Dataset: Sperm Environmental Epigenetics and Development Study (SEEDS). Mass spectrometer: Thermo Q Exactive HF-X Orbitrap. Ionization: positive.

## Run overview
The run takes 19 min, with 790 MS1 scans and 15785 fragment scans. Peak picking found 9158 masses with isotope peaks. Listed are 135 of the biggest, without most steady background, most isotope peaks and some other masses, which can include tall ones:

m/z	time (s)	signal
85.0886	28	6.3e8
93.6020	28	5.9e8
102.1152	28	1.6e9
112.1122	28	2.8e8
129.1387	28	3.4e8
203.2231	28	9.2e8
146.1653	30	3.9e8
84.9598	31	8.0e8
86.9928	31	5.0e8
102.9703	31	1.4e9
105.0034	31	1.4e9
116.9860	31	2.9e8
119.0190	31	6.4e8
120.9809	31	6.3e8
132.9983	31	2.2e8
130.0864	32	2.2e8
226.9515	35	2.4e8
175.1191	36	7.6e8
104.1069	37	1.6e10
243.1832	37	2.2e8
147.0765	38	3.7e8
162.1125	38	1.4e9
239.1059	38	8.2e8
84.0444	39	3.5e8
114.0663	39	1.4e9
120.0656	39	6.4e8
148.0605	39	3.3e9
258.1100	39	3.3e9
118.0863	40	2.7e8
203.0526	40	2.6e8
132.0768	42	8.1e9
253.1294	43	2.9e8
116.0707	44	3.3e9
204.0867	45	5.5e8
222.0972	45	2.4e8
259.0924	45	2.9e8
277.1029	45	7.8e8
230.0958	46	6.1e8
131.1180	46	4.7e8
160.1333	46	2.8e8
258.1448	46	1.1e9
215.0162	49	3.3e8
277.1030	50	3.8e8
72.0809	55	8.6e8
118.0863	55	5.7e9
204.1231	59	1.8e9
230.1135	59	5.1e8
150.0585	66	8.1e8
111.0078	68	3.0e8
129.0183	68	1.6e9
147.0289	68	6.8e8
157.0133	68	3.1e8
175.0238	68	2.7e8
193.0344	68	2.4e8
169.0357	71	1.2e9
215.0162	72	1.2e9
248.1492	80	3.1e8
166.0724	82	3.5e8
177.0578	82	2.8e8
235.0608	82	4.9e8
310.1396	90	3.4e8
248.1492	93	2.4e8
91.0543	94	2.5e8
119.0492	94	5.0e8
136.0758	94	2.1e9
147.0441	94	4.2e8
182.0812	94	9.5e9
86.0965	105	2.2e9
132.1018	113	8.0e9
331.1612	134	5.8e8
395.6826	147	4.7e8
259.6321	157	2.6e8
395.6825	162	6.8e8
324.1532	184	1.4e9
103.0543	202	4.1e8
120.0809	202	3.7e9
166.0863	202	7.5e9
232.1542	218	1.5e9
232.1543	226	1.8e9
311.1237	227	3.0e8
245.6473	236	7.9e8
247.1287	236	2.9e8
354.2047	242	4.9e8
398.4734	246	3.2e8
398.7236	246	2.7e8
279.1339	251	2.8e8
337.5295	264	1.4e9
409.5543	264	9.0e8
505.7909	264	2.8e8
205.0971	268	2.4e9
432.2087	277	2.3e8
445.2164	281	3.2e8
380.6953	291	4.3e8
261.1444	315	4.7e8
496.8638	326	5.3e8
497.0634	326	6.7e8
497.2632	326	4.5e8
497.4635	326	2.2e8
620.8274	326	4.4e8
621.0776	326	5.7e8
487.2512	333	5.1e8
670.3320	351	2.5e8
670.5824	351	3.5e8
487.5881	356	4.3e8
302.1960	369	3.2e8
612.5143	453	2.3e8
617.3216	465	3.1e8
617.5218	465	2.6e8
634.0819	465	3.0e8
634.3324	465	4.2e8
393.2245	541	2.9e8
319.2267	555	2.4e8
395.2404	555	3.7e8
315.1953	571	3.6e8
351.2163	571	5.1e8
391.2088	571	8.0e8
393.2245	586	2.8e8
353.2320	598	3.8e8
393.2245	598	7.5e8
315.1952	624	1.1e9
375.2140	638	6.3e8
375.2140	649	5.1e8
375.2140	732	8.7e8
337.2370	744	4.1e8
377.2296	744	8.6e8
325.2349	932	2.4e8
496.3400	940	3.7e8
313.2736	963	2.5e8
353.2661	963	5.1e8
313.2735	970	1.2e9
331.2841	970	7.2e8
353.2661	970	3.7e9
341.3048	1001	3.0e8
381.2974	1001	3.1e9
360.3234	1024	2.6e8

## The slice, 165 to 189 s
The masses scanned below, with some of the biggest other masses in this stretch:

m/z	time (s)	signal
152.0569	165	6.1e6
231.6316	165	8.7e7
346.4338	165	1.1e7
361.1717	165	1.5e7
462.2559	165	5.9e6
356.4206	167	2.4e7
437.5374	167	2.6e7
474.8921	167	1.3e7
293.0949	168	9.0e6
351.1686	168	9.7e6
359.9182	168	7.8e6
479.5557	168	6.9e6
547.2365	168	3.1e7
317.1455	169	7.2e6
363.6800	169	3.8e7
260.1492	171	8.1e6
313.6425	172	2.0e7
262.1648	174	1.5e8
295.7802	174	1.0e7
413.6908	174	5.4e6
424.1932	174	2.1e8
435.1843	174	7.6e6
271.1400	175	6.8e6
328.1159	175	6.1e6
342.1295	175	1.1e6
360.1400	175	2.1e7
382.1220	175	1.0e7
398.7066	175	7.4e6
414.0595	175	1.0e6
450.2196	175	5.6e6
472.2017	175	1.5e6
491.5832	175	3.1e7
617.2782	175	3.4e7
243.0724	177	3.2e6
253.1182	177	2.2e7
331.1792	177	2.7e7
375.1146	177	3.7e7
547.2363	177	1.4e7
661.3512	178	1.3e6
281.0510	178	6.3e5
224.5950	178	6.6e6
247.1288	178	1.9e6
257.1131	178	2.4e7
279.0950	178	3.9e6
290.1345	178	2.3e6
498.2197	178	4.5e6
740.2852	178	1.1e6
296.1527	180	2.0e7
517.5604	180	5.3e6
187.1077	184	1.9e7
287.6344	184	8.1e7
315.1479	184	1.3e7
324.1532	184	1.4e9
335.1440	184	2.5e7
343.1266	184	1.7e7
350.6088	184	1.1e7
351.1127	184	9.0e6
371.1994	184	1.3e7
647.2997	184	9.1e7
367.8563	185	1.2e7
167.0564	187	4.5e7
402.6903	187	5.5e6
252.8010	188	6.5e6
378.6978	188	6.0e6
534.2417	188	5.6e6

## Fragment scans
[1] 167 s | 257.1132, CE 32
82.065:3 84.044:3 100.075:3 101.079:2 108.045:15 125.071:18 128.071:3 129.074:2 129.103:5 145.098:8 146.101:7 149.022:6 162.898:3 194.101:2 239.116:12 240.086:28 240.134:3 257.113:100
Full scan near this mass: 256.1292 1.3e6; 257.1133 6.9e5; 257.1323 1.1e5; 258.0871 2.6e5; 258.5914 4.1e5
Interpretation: Tentatively 1-(beta-Ribofuranosyl)-1,4-dihydronicotinamide, NC(=O)C1=CN(C2OC(CO)C(O)C2O)C=CC1 (C11H16N2O5, [M+H]+).
Peak formulas, by exact mass: 82.065 = C5H8N+; 84.044 = C4H6NO+; 100.075 = C5H10NO+; 108.045 = C6H6NO+; 125.071 = C6H9N2O+; 128.071 = C6H10NO2+; 129.103 = C6H13N2O+; 145.098 = C6H13N2O2+; 240.086 = C11H14NO5+ (loss of NH3); 257.113 = C11H17N2O5+ (precursor)
Candidates for C11H16N2O5 [M+H]+, with the chance of each: 1-(beta-Ribofuranosyl)-1,4-dihydronicotinamide, NC(=O)C1=CN(C2OC(CO)C(O)C2O)C=CC1, p=53%; NC(=O)C1=CN(C2(O)COC(CO)C2O)C=CC1, p=3%; other, p=44%

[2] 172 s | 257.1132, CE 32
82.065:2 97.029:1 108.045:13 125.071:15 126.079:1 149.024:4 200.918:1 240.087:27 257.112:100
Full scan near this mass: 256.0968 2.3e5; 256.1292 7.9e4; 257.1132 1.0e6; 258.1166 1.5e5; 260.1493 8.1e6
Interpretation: Tentatively 1-(beta-Ribofuranosyl)-1,4-dihydronicotinamide, NC(=O)C1=CN(C2OC(CO)C(O)C2O)C=CC1 (C11H16N2O5, [M+H]+).
Peak formulas, by exact mass: 82.065 = C5H8N+; 97.029 = C5H5O2+; 108.045 = C6H6NO+; 125.071 = C6H9N2O+; 149.024 = C8H5O3+; 240.087 = C11H14NO5+ (loss of NH3); 257.112 = C11H17N2O5+ (precursor)
Candidates for C11H16N2O5 [M+H]+, with the chance of each: 1-(beta-Ribofuranosyl)-1,4-dihydronicotinamide, NC(=O)C1=CN(C2OC(CO)C(O)C2O)C=CC1, p=58%; NC(=O)C1=CN(C2(O)COC(CO)C2O)C=CC1, p=3%; other, p=39%

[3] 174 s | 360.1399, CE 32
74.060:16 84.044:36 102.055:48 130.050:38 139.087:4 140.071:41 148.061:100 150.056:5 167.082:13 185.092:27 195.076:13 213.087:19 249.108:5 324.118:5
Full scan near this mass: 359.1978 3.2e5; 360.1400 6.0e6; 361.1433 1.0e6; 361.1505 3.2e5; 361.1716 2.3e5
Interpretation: Ion C14H22N3O8+, likely [M+H]+ of C14H21N3O8; structure open.
Peak formulas, by exact mass: 74.060 = C3H8NO+; 84.044 = C4H6NO+; 102.055 = C4H8NO2+; 130.050 = C5H8NO3+; 139.087 = C7H11N2O+; 140.071 = C7H10NO2+; 148.061 = C5H10NO4+; 150.056 = C8H8NO2+; 167.082 = C8H11N2O2+; 185.092 = C8H13N2O3+; 195.076 = C9H11N2O3+; 213.087 = C9H13N2O4+; 249.108 = C9H17N2O6+; 324.118 = C14H18N3O6+ (loss of 2 H2O)
Candidates, with the chance of each: CC(O)C(NC(=O)C1CCC(=O)N1)C(=O)NC(CCC(=O)O)C(=O)O as [M+H]+ (in silico), p=16%; Glu-Thr-Glu, CC(O)C(NC(=O)C(N)CCC(=O)O)C(=O)NC(CCC(=O)O)C(=O)O as [M+H-H2O]+, p=6%; other, p=78%

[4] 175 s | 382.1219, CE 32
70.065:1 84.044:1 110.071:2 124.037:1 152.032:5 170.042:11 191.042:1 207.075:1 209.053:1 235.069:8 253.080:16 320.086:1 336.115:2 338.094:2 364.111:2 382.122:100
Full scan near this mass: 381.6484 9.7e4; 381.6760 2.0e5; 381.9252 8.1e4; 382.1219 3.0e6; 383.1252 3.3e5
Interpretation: Elutes with scan 3, and together they fit one molecule, C14H21N3O8, as [M+H]+ there and [M+Na]+ here. The ion is then C14H21N3NaO8+.
Peak formulas, by exact mass: 70.065 = C4H8N+; 84.044 = C4H6NO+; 110.071 = C5H8N3+; 124.037 = C4H7NNaO2+; 152.032 = C5H7NNaO3+; 170.042 = C5H9NNaO4+; 191.042 = C7H8N2NaO3+; 207.075 = C8H12N2NaO3+; 209.053 = C7H10N2NaO4+; 235.069 = C9H12N2NaO4+; 253.080 = C9H14N2NaO5+; 320.086 = C12H15N3NaO6+ (loss of C2H6O2); 364.111 = C14H19N3NaO7+ (loss of H2O); 382.122 = C14H21N3NaO8+ (precursor)
Candidates for C14H21N3O8 [M+Na]+, with the chance of each: CC(O)C(NC(=O)C1CCC(=O)N1)C(=O)NC(CCC(=O)O)C(=O)O (in silico), p=15%; CC=C(NC(=O)C(NC=O)C(C)O)C(=O)NC(CCC(=O)O)C(=O)O (in silico), p=3%; other, p=82%

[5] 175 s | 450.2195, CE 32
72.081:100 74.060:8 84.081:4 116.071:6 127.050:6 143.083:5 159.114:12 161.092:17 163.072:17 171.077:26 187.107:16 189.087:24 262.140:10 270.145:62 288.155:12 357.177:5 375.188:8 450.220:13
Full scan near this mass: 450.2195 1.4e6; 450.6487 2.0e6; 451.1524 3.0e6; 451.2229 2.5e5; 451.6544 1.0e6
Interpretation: Ion C17H32N5O9+, likely [M+H]+ of C17H31N5O9; structure open. Class: Polypeptides.
Peak formulas, by exact mass: 72.081 = C4H10N+; 74.060 = C3H8NO+; 84.081 = C5H10N+; 116.071 = C5H10NO2+; 127.050 = C5H7N2O2+; 143.083 = C6H11N2O2+; 159.114 = C7H15N2O2+; 161.092 = C6H13N2O3+; 163.072 = C5H11N2O4+; 171.077 = C7H11N2O3+; 187.107 = C8H15N2O3+; 189.087 = C7H13N2O4+; 262.140 = C10H20N3O5+; 270.145 = C12H20N3O4+; 288.155 = C12H22N3O5+; 357.177 = C15H25N4O6+ (loss of C2H7NO3); 375.188 = C15H27N4O7+ (loss of C2H5NO2); 450.220 = C17H32N5O9+ (precursor)

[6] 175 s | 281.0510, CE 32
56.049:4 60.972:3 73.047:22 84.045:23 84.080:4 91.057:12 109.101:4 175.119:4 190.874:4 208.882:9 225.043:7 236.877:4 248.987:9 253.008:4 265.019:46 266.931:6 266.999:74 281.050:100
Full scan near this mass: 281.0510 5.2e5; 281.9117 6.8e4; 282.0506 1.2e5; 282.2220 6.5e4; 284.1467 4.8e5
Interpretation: Likely siloxane background ion.

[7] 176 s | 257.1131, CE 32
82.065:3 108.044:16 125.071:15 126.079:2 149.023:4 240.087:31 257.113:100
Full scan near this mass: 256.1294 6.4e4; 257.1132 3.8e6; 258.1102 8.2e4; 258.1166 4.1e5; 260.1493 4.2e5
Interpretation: Tentatively 1-(beta-Ribofuranosyl)-1,4-dihydronicotinamide, NC(=O)C1=CN(C2OC(CO)C(O)C2O)C=CC1 (C11H16N2O5, [M+H]+).
Peak formulas, by exact mass: 82.065 = C5H8N+; 108.044 = C6H6NO+; 125.071 = C6H9N2O+; 149.023 = C8H5O3+; 240.087 = C11H14NO5+ (loss of NH3); 257.113 = C11H17N2O5+ (precursor)
Candidates for C11H16N2O5 [M+H]+, with the chance of each: 1-(beta-Ribofuranosyl)-1,4-dihydronicotinamide, NC(=O)C1=CN(C2OC(CO)C(O)C2O)C=CC1, p=59%; NC(=O)C1=CN(C2(O)COC(CO)C2O)C=CC1, p=3%; other, p=38%

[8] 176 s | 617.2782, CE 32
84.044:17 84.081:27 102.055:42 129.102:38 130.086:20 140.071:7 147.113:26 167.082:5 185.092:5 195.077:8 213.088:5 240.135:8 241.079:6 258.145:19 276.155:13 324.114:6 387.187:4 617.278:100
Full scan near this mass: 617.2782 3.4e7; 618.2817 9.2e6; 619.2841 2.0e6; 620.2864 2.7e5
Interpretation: Ion C25H41N6O12+, likely [M+H]+ of C25H40N6O12; structure open.
Peak formulas, by exact mass: 84.044 = C4H6NO+; 84.081 = C5H10N+; 102.055 = C4H8NO2+; 129.102 = C6H13N2O+; 130.086 = C6H12NO2+; 140.071 = C7H10NO2+; 147.113 = C6H15N2O2+; 167.082 = C8H11N2O2+; 185.092 = C8H13N2O3+; 195.077 = C9H11N2O3+; 240.135 = C11H18N3O3+; 241.079 = C5H13N4O7+; 258.145 = C11H20N3O4+; 276.155 = C11H22N3O5+; 324.114 = C21H14N3O+; 617.278 = C25H41N6O12+ (precursor)
Candidates for C25H40N6O12 [M+H]+, with the chance of each: CC(O)C(NC(=O)C1CCC(=O)N1)C(=O)NC(CCC(=O)O)C(=O)NC(CCC(=O)O)C(=O)NC(CCCCN)C(=O)O (in silico), p=21%; other, p=79%

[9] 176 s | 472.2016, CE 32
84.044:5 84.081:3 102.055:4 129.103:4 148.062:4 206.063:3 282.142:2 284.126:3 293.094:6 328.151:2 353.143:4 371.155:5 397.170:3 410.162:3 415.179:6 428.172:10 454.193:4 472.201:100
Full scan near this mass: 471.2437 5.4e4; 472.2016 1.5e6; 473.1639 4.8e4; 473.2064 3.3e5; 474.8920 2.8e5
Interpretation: Elutes with scan 5, and the two masses fit one molecule, C17H31N5O9, as [M+H]+ there and [M+Na]+ here. That would make the ion C17H31N5NaO9+.
Peak formulas, by exact mass: 84.044 = C4H6NO+; 84.081 = C5H10N+; 102.055 = C4H8NO2+; 129.103 = C6H13N2O+; 206.063 = C5H13NNaO6+; 328.151 = C14H22N3O6+; 353.143 = C13H22N4NaO6+; 371.155 = C13H24N4NaO7+; 397.170 = C15H26N4NaO7+ (loss of C2H5NO2); 415.179 = C15H28N4NaO8+ (loss of C2H3NO); 454.193 = C17H29N5NaO8+ (loss of H2O); 472.201 = C17H31N5NaO9+ (precursor)

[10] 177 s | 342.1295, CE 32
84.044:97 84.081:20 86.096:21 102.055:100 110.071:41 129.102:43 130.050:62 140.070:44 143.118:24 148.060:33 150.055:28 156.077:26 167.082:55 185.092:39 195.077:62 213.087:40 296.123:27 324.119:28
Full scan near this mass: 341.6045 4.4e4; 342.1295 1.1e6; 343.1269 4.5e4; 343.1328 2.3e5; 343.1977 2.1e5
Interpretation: Appears at about the same time as scan 3, and the two masses fit one molecule, C14H21N3O8, as [M+H]+ there and [M+H-H2O]+ here. The ion is then C14H20N3O7+.
Peak formulas, by exact mass: 84.044 = C4H6NO+; 84.081 = C5H10N+; 86.096 = C5H12N+; 102.055 = C4H8NO2+; 110.071 = C5H8N3+; 129.102 = C6H13N2O+; 130.050 = C5H8NO3+; 140.070 = C7H10NO2+; 143.118 = C7H15N2O+; 148.060 = C5H10NO4+; 150.055 = C8H8NO2+; 156.077 = C6H10N3O2+; 167.082 = C8H11N2O2+; 185.092 = C8H13N2O3+; 195.077 = C9H11N2O3+; 213.087 = C9H13N2O4+; 324.119 = C14H18N3O6+ (loss of H2O)

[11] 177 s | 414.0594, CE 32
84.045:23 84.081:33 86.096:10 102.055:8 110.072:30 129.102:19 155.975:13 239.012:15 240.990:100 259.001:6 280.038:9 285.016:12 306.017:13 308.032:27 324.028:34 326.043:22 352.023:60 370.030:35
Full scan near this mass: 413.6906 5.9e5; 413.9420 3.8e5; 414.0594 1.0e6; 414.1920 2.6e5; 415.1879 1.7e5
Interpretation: Low-mass fragments fit 129.102 C6H13N2O+, 110.072 C5H8N3+, 102.055 C4H8NO2+, 86.096 C5H12N+, 84.081 C5H10N+, 84.045 C4H6NO+. Possible markers: 110.072 (histidine immonium), 84.081 (lysine or pipecolate immonium), 84.045 (glutamate or glutamine fragment). The spectrum may be mixed.

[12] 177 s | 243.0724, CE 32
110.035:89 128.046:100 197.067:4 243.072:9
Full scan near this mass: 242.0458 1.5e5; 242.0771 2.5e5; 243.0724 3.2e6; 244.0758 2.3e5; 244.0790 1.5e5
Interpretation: The ion is C8H11N4O5+.
Peak formulas, by exact mass: 110.035 = C4H4N3O+; 128.046 = C4H6N3O2+; 197.067 = C7H9N4O3+ (loss of CH2O2); 243.072 = C8H11N4O5+ (precursor)

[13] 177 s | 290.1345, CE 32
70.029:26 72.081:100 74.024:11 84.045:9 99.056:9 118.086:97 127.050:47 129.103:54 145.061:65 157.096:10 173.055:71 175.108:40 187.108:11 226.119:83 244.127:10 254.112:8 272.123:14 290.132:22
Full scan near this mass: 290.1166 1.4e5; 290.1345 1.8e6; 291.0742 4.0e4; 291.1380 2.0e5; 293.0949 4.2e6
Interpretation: Ion C11H20N3O6+, likely [M+H]+ of C11H19N3O6; structure open.
Peak formulas, by exact mass: 70.029 = C3H4NO+; 72.081 = C4H10N+; 74.024 = C2H4NO2+; 84.045 = C4H6NO+; 99.056 = C4H7N2O+; 118.086 = C5H12NO2+; 127.050 = C5H7N2O2+; 129.103 = C6H13N2O+; 145.061 = C5H9N2O3+; 157.096 = C7H13N2O2+; 173.055 = C6H9N2O4+; 175.108 = C7H15N2O3+; 187.108 = C8H15N2O3+; 226.119 = C10H16N3O3+ (loss of CH2O2 + H2O); 272.123 = C11H18N3O5+ (loss of H2O); 290.132 = C11H20N3O6+ (precursor)
Candidates for C11H19N3O6 [M+H]+, with the chance of each: Asp-Gly-Val, CC(C)C(NC(=O)CNC(=O)C(N)CC(=O)O)C(=O)O, p=14%; CC(C)C(NC(=O)CNC(=O)CC(N)C(=O)O)C(=O)O (in silico), p=4%; other, p=82%

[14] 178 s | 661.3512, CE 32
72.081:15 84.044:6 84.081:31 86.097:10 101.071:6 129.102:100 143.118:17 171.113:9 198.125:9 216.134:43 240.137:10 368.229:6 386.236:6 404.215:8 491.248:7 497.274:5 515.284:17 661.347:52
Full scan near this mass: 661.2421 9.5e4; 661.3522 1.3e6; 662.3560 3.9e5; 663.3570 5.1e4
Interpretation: Low-mass fragments fit 171.113 C8H15N2O2+, 143.118 C7H15N2O+, 129.102 C6H13N2O+, 101.071 C4H9N2O+, 86.097 C5H12N+, 84.081 C5H10N+, 84.044 C4H6NO+, 72.081 C4H10N+. Possible markers: 84.081 (lysine or pipecolate immonium).

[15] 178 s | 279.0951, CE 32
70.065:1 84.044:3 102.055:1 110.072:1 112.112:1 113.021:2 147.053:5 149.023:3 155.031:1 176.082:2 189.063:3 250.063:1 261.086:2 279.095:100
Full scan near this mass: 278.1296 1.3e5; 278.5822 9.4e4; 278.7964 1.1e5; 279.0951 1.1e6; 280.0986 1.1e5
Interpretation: Appears at about the same time as scan 1, and the two masses fit one molecule, C11H16N2O5, as [M+H]+ there and [M+Na]+ here. So this ion is probably C11H16N2NaO5+.
Peak formulas, by exact mass: 70.065 = C4H8N+; 84.044 = C4H6NO+; 102.055 = C4H8NO2+; 112.112 = C7H14N+; 113.021 = C3H6NaO3+; 147.053 = C6H8N2NaO+; 149.023 = C8H5O3+; 155.031 = C5H8NaO4+; 189.063 = C8H10N2NaO2+ (loss of C3H6O3); 279.095 = C11H16N2NaO5+ (precursor)
Candidates for C11H16N2O5 [M+Na]+, with the chance of each: 1-(beta-Ribofuranosyl)-1,4-dihydronicotinamide, NC(=O)C1=CN(C2OC(CO)C(O)C2O)C=CC1, p=34%; O=C(NC1OC(CO)C(O)C1O)C1C=NC=CC1, p=16%; NC(=O)C1(C2OC(CO)C(O)C2O)C=CC=CN1, p=12%; other, p=38%

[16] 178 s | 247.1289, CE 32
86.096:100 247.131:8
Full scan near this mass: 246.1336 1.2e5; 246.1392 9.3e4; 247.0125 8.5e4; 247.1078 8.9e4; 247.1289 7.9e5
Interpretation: The ion is C10H19N2O5+. Class: Carboxylic acids and derivatives.
Peak formulas, by exact mass: 86.096 = C5H12N+; 247.131 = C10H19N2O5+ (precursor)
Candidates for C10H18N2O5 [M+H]+, with the chance of each: Ile-Asp, CCC(C)C(N)C(=O)NC(CC(=O)O)C(=O)O, p=37%; Leu-Asp, CC(C)CC(N)C(=O)NC(CC(=O)O)C(=O)O, p=14%; other, p=49%

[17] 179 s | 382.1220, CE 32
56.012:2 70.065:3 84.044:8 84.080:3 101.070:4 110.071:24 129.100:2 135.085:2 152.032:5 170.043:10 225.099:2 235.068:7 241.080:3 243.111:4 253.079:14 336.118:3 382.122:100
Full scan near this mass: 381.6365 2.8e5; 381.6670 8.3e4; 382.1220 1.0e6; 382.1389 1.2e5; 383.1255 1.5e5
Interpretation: Appears at about the same time as scan 3, and together they fit one molecule, C14H21N3O8, as [M+H]+ there and [M+Na]+ here. So this ion is probably C14H21N3NaO8+.
Peak formulas, by exact mass: 70.065 = C4H8N+; 84.044 = C4H6NO+; 84.080 = C5H10N+; 101.070 = C4H9N2O+; 110.071 = C5H8N3+; 152.032 = C5H7NNaO3+; 170.043 = C5H9NNaO4+; 225.099 = C12H14N2NaO+; 241.080 = C8H14N2NaO5+; 243.111 = C12H16N2NaO2+; 253.079 = C9H14N2NaO5+; 336.118 = C13H19N3NaO6+ (loss of CH2O2); 382.122 = C14H21N3NaO8+ (precursor)
Candidates for C14H21N3O8 [M+Na]+, with the chance of each: CC(O)C(NC(=O)C1CCC(=O)N1)C(=O)NC(CCC(=O)O)C(=O)O (in silico), p=14%; CC=C(NC(=O)C(NC=O)C(C)O)C(=O)NC(CCC(=O)O)C(=O)O (in silico), p=3%; other, p=83%

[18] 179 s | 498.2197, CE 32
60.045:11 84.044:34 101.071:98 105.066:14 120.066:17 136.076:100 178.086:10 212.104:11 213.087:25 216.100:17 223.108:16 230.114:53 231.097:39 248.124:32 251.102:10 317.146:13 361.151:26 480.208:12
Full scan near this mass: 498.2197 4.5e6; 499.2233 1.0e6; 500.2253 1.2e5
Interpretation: Ion C21H32N5O9+, likely [M+H]+ of C21H31N5O9; structure open.
Peak formulas, by exact mass: 60.045 = C2H6NO+; 84.044 = C4H6NO+; 101.071 = C4H9N2O+; 105.066 = C3H9N2O2+; 120.066 = C4H10NO3+; 136.076 = C8H10NO+; 178.086 = C10H12NO2+; 212.104 = C9H14N3O3+; 213.087 = C9H13N2O4+; 223.108 = C11H15N2O3+; 230.114 = C9H16N3O4+; 231.097 = C9H15N2O5+; 248.124 = C9H18N3O5+; 251.102 = C12H15N2O4+; 317.146 = C12H21N4O6+; 361.151 = C17H21N4O5+; 480.208 = C21H30N5O8+ (loss of H2O)
Candidates for C21H31N5O9 [M+H]+, with the chance of each: CC(O)C(NC(=O)C(CCC(N)=O)NC(=O)C(CO)NC(=O)C(N)Cc1ccc(O)cc1)C(=O)O (in silico), p=18%; other, p=82%

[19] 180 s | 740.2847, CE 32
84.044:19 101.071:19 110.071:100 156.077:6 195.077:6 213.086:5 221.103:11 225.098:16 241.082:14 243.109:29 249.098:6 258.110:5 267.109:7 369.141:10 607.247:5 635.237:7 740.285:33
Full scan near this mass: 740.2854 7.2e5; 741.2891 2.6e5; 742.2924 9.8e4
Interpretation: Ion C29H42N9O14+, likely [M+H]+ of C29H41N9O14; structure open. Class: Polypeptides.
Peak formulas, by exact mass: 84.044 = C4H6NO+; 101.071 = C4H9N2O+; 110.071 = C5H8N3+; 156.077 = C6H10N3O2+; 195.077 = C9H11N2O3+; 213.086 = C9H13N2O4+; 221.103 = C10H13N4O2+; 225.098 = C9H13N4O3+; 241.082 = C10H13N2O5+; 243.109 = C9H15N4O4+; 249.098 = C11H13N4O3+; 258.110 = C11H12N7O+; 267.109 = C11H15N4O4+; 740.285 = C29H42N9O14+ (precursor)
Candidates for C29H41N9O14 [M+H]+, with the chance of each: NC(=O)CCC(NC(=O)C(CCC(=O)O)NC(=O)C1CCC(=O)N1)C(=O)NC(CCC(=O)O)C(=O)NC(Cc1cnc[nH]1)C(=O)NC(CO)C(=O)O (in silico), p=15%; other, p=85%

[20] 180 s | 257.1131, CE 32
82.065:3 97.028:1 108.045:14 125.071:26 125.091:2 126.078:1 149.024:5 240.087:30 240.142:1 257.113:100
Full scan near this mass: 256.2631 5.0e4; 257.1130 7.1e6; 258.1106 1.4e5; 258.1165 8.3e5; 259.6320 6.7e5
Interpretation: Tentatively 1-(beta-Ribofuranosyl)-1,4-dihydronicotinamide, NC(=O)C1=CN(C2OC(CO)C(O)C2O)C=CC1 (C11H16N2O5, [M+H]+).
Peak formulas, by exact mass: 82.065 = C5H8N+; 97.028 = C5H5O2+; 108.045 = C6H6NO+; 125.071 = C6H9N2O+; 149.024 = C8H5O3+; 240.087 = C11H14NO5+ (loss of NH3); 257.113 = C11H17N2O5+ (precursor)
Candidates for C11H16N2O5 [M+H]+, with the chance of each: 1-(beta-Ribofuranosyl)-1,4-dihydronicotinamide, NC(=O)C1=CN(C2OC(CO)C(O)C2O)C=CC1, p=59%; NC(=O)C1=CN(C2(O)COC(CO)C2O)C=CC1, p=3%; other, p=38%

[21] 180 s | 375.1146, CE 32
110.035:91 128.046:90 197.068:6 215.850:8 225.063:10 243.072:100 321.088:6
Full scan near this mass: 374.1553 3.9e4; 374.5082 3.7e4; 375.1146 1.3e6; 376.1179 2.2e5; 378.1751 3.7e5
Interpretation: [M+H]+ of C13H18N4O9, probably Nc1c(C(=O)NC(CC(=O)O)C(=O)O)ncn1C1OC(CO)C(O)C1O.
Peak formulas, by exact mass: 110.035 = C4H4N3O+; 128.046 = C4H6N3O2+; 197.068 = C7H9N4O3+; 225.063 = C8H9N4O4+; 243.072 = C8H11N4O5+ from *n1cnc(C(=O)NC(CC(=O)O)C(=O)O)c1N
Candidates for C13H18N4O9 [M+H]+, with the chance of each: Nc1c(C(=O)NC(CC(=O)O)C(=O)O)ncn1C1OC(CO)C(O)C1O, p=74%; other, p=26%

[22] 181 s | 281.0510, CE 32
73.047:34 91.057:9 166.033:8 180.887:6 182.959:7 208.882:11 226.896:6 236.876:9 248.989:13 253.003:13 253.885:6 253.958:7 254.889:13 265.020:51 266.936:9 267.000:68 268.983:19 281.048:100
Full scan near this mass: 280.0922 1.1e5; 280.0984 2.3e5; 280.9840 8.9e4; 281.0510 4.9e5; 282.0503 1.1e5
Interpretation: Likely siloxane background ion.

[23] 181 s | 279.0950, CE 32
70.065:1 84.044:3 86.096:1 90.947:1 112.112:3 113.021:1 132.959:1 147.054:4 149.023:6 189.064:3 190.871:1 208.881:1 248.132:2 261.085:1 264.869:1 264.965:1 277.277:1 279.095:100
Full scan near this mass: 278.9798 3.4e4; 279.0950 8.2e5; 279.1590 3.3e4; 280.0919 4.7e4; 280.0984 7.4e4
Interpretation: This mass peaks at the same time as that of scan 1, and together they fit one molecule, C11H16N2O5, as [M+H]+ there and [M+Na]+ here. The ion is then C11H16N2NaO5+.
Peak formulas, by exact mass: 70.065 = C4H8N+; 84.044 = C4H6NO+; 86.096 = C5H12N+; 112.112 = C7H14N+; 113.021 = C3H6NaO3+; 147.054 = C6H8N2NaO+; 149.023 = C8H5O3+; 189.064 = C8H10N2NaO2+ (loss of C3H6O3); 261.085 = C11H14N2NaO4+ (loss of H2O); 279.095 = C11H16N2NaO5+ (precursor)
Candidates for C11H16N2O5 [M+Na]+, with the chance of each: 1-(beta-Ribofuranosyl)-1,4-dihydronicotinamide, NC(=O)C1=CN(C2OC(CO)C(O)C2O)C=CC1, p=24%; other, p=76%

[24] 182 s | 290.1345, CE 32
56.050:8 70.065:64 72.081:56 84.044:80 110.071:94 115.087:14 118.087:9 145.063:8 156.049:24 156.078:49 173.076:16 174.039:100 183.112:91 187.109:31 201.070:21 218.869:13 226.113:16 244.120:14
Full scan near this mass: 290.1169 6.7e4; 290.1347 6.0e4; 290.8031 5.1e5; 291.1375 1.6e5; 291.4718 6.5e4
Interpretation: Neutral losses: C6H12O6 to 110.071. Low-mass fragments fit 115.087 C5H11N2O+, 110.071 C5H8N3+, 84.044 C4H6NO+, 72.081 C4H10N+, 70.065 C4H8N+, 56.050 C3H6N+. Possible markers: 110.071 (histidine immonium), 84.044 (glutamate or glutamine fragment), 70.065 (proline immonium). The spectrum may be mixed.

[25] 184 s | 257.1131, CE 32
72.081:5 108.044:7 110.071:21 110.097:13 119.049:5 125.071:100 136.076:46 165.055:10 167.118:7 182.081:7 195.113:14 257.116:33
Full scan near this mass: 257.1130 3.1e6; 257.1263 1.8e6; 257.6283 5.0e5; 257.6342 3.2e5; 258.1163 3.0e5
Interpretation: Ion C11H17N2O5+, likely [M+H]+ of C11H16N2O5; structure open.
Peak formulas, by exact mass: 72.081 = C4H10N+; 108.044 = C6H6NO+; 110.097 = C7H12N+; 119.049 = C8H7O+; 125.071 = C6H9N2O+; 136.076 = C8H10NO+; 165.055 = C9H9O3+ (loss of C2H8N2O2); 167.118 = C9H15N2O+ (loss of C2H2O4); 182.081 = C9H12NO3+ (loss of C2H5NO2); 195.113 = C10H15N2O2+ (loss of CH2O3); 257.116 = C11H17N2O5+ (precursor)
Candidates for C11H16N2O5 [M+H]+, with the chance of each: 1-(beta-Ribofuranosyl)-1,4-dihydronicotinamide, NC(=O)C1=CN(C2OC(CO)C(O)C2O)C=CC1, p=47%; O=C(NC1OC(CO)C(O)C1O)C1C=NC=CC1, p=7%; NC(=O)C1=CN(C2(O)COC(CO)C2O)C=CC1, p=4%; NC(=O)C1(C2OC(CO)C(O)C2O)C=CC=NC1, p=3%; other, p=39%

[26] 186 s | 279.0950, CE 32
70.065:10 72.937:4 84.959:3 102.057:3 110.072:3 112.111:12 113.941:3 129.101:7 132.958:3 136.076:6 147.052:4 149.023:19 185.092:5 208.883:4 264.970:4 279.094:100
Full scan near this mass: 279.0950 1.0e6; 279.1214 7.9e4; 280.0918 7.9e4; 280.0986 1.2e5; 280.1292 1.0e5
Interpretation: This mass peaks at the same time as that of scan 1, and the two masses fit one molecule, C11H16N2O5, as [M+H]+ there and [M+Na]+ here. The ion is then C11H16N2NaO5+.
Peak formulas, by exact mass: 70.065 = C4H8N+; 136.076 = C8H10NO+; 147.052 = C6H8N2NaO+; 149.023 = C8H5O3+; 185.092 = C8H13N2O3+ (loss of C3H3NaO2); 279.094 = C11H16N2NaO5+ (precursor)
Candidates for C11H16N2O5 [M+Na]+, with the chance of each: 1-(beta-Ribofuranosyl)-1,4-dihydronicotinamide, NC(=O)C1=CN(C2OC(CO)C(O)C2O)C=CC1, p=33%; O=C(NC1OC(CO)C(O)C1O)C1C=CC=NC1, p=9%; C=C1NC(=O)C(C)=CN1C1OC(CO)C(O)C1O, p=6%; other, p=52%

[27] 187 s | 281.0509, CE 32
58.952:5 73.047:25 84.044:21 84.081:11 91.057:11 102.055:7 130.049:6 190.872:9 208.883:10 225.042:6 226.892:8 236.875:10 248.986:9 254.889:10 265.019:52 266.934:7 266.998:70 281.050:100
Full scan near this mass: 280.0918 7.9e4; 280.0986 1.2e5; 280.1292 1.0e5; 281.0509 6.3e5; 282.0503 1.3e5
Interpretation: Likely siloxane background ion.

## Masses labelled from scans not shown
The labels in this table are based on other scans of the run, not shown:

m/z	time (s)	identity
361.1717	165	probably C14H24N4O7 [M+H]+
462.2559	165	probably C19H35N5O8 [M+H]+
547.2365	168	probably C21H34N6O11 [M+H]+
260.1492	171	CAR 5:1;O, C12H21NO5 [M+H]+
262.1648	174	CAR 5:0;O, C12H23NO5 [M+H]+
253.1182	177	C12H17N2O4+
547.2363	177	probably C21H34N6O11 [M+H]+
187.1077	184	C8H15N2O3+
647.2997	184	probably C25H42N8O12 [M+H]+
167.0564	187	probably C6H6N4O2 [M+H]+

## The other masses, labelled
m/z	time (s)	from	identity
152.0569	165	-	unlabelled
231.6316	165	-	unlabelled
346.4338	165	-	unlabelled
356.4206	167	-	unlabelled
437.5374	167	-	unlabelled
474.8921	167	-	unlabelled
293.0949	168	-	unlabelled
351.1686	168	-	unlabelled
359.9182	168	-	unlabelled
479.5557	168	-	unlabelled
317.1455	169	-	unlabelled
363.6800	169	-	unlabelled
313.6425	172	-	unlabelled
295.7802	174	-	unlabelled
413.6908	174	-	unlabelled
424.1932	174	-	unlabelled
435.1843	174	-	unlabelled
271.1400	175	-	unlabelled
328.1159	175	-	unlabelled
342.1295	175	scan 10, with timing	probably [M+H-H2O]+ of the molecule that gives 360.1400 (C14H21N3O8)
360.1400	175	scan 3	probably C14H21N3O8 [M+H]+
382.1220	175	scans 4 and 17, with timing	probably [M+Na]+ of the molecule that gives 360.1400 (C14H21N3O8)
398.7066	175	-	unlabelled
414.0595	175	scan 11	unlabelled
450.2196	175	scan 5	probably C17H31N5O9 [M+H]+
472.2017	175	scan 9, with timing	probably [M+Na]+ of the molecule that gives 450.2196 (C17H31N5O9)
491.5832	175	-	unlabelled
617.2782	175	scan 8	probably C25H40N6O12 [M+H]+
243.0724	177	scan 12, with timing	C8H11N4O5+, probably an in-source fragment of the molecule that gives 375.1146 (C13H18N4O9)
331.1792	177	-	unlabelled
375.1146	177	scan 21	likely Nc1c(C(=O)NC(CC(=O)O)C(=O)O)ncn1C1OC(CO)C(O)C1O, C13H18N4O9 [M+H]+
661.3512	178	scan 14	unlabelled
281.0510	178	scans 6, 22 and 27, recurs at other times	probably a siloxane background ion (perhaps background, or a peak's tail)
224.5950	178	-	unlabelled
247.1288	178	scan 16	C10H19N2O5+
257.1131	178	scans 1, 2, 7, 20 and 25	tentatively 1-(beta-Ribofuranosyl)-1,4-dihydronicotinamide, C11H16N2O5 [M+H]+
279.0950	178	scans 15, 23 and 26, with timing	probably [M+Na]+ of the molecule that gives 257.1131 (C11H16N2O5)
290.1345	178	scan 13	probably C11H19N3O6 [M+H]+
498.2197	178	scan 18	probably C21H31N5O9 [M+H]+
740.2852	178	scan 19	probably C29H41N9O14 [M+H]+
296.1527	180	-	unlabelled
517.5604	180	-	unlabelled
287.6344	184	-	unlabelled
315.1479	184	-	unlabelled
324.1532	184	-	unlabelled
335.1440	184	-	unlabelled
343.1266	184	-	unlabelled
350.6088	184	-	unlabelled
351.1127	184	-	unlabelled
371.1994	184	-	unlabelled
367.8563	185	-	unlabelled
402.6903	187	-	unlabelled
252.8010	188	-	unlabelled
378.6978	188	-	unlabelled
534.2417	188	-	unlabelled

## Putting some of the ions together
- At 175 s, 3 masses probably come from one molecule, C14H21N3O8: 360.1400 [M+H]+, 382.1220 [M+Na]+ and 342.1295 [M+H-H2O]+.
- At 175 s, 2 masses probably come from one molecule, C17H31N5O9: 450.2196 [M+H]+ and 472.2017 [M+Na]+.
- At 177 s, 2 masses probably come from one molecule, likely Nc1c(C(=O)NC(CC(=O)O)C(=O)O)ncn1C1OC(CO)C(O)C1O (C13H18N4O9): 375.1146 [M+H]+ and 243.0724 fragment.
- At 178 s, 2 masses probably come from one molecule, tentatively 1-(beta-Ribofuranosyl)-1,4-dihydronicotinamide (C11H16N2O5): 257.1131 [M+H]+ and 279.0950 [M+Na]+.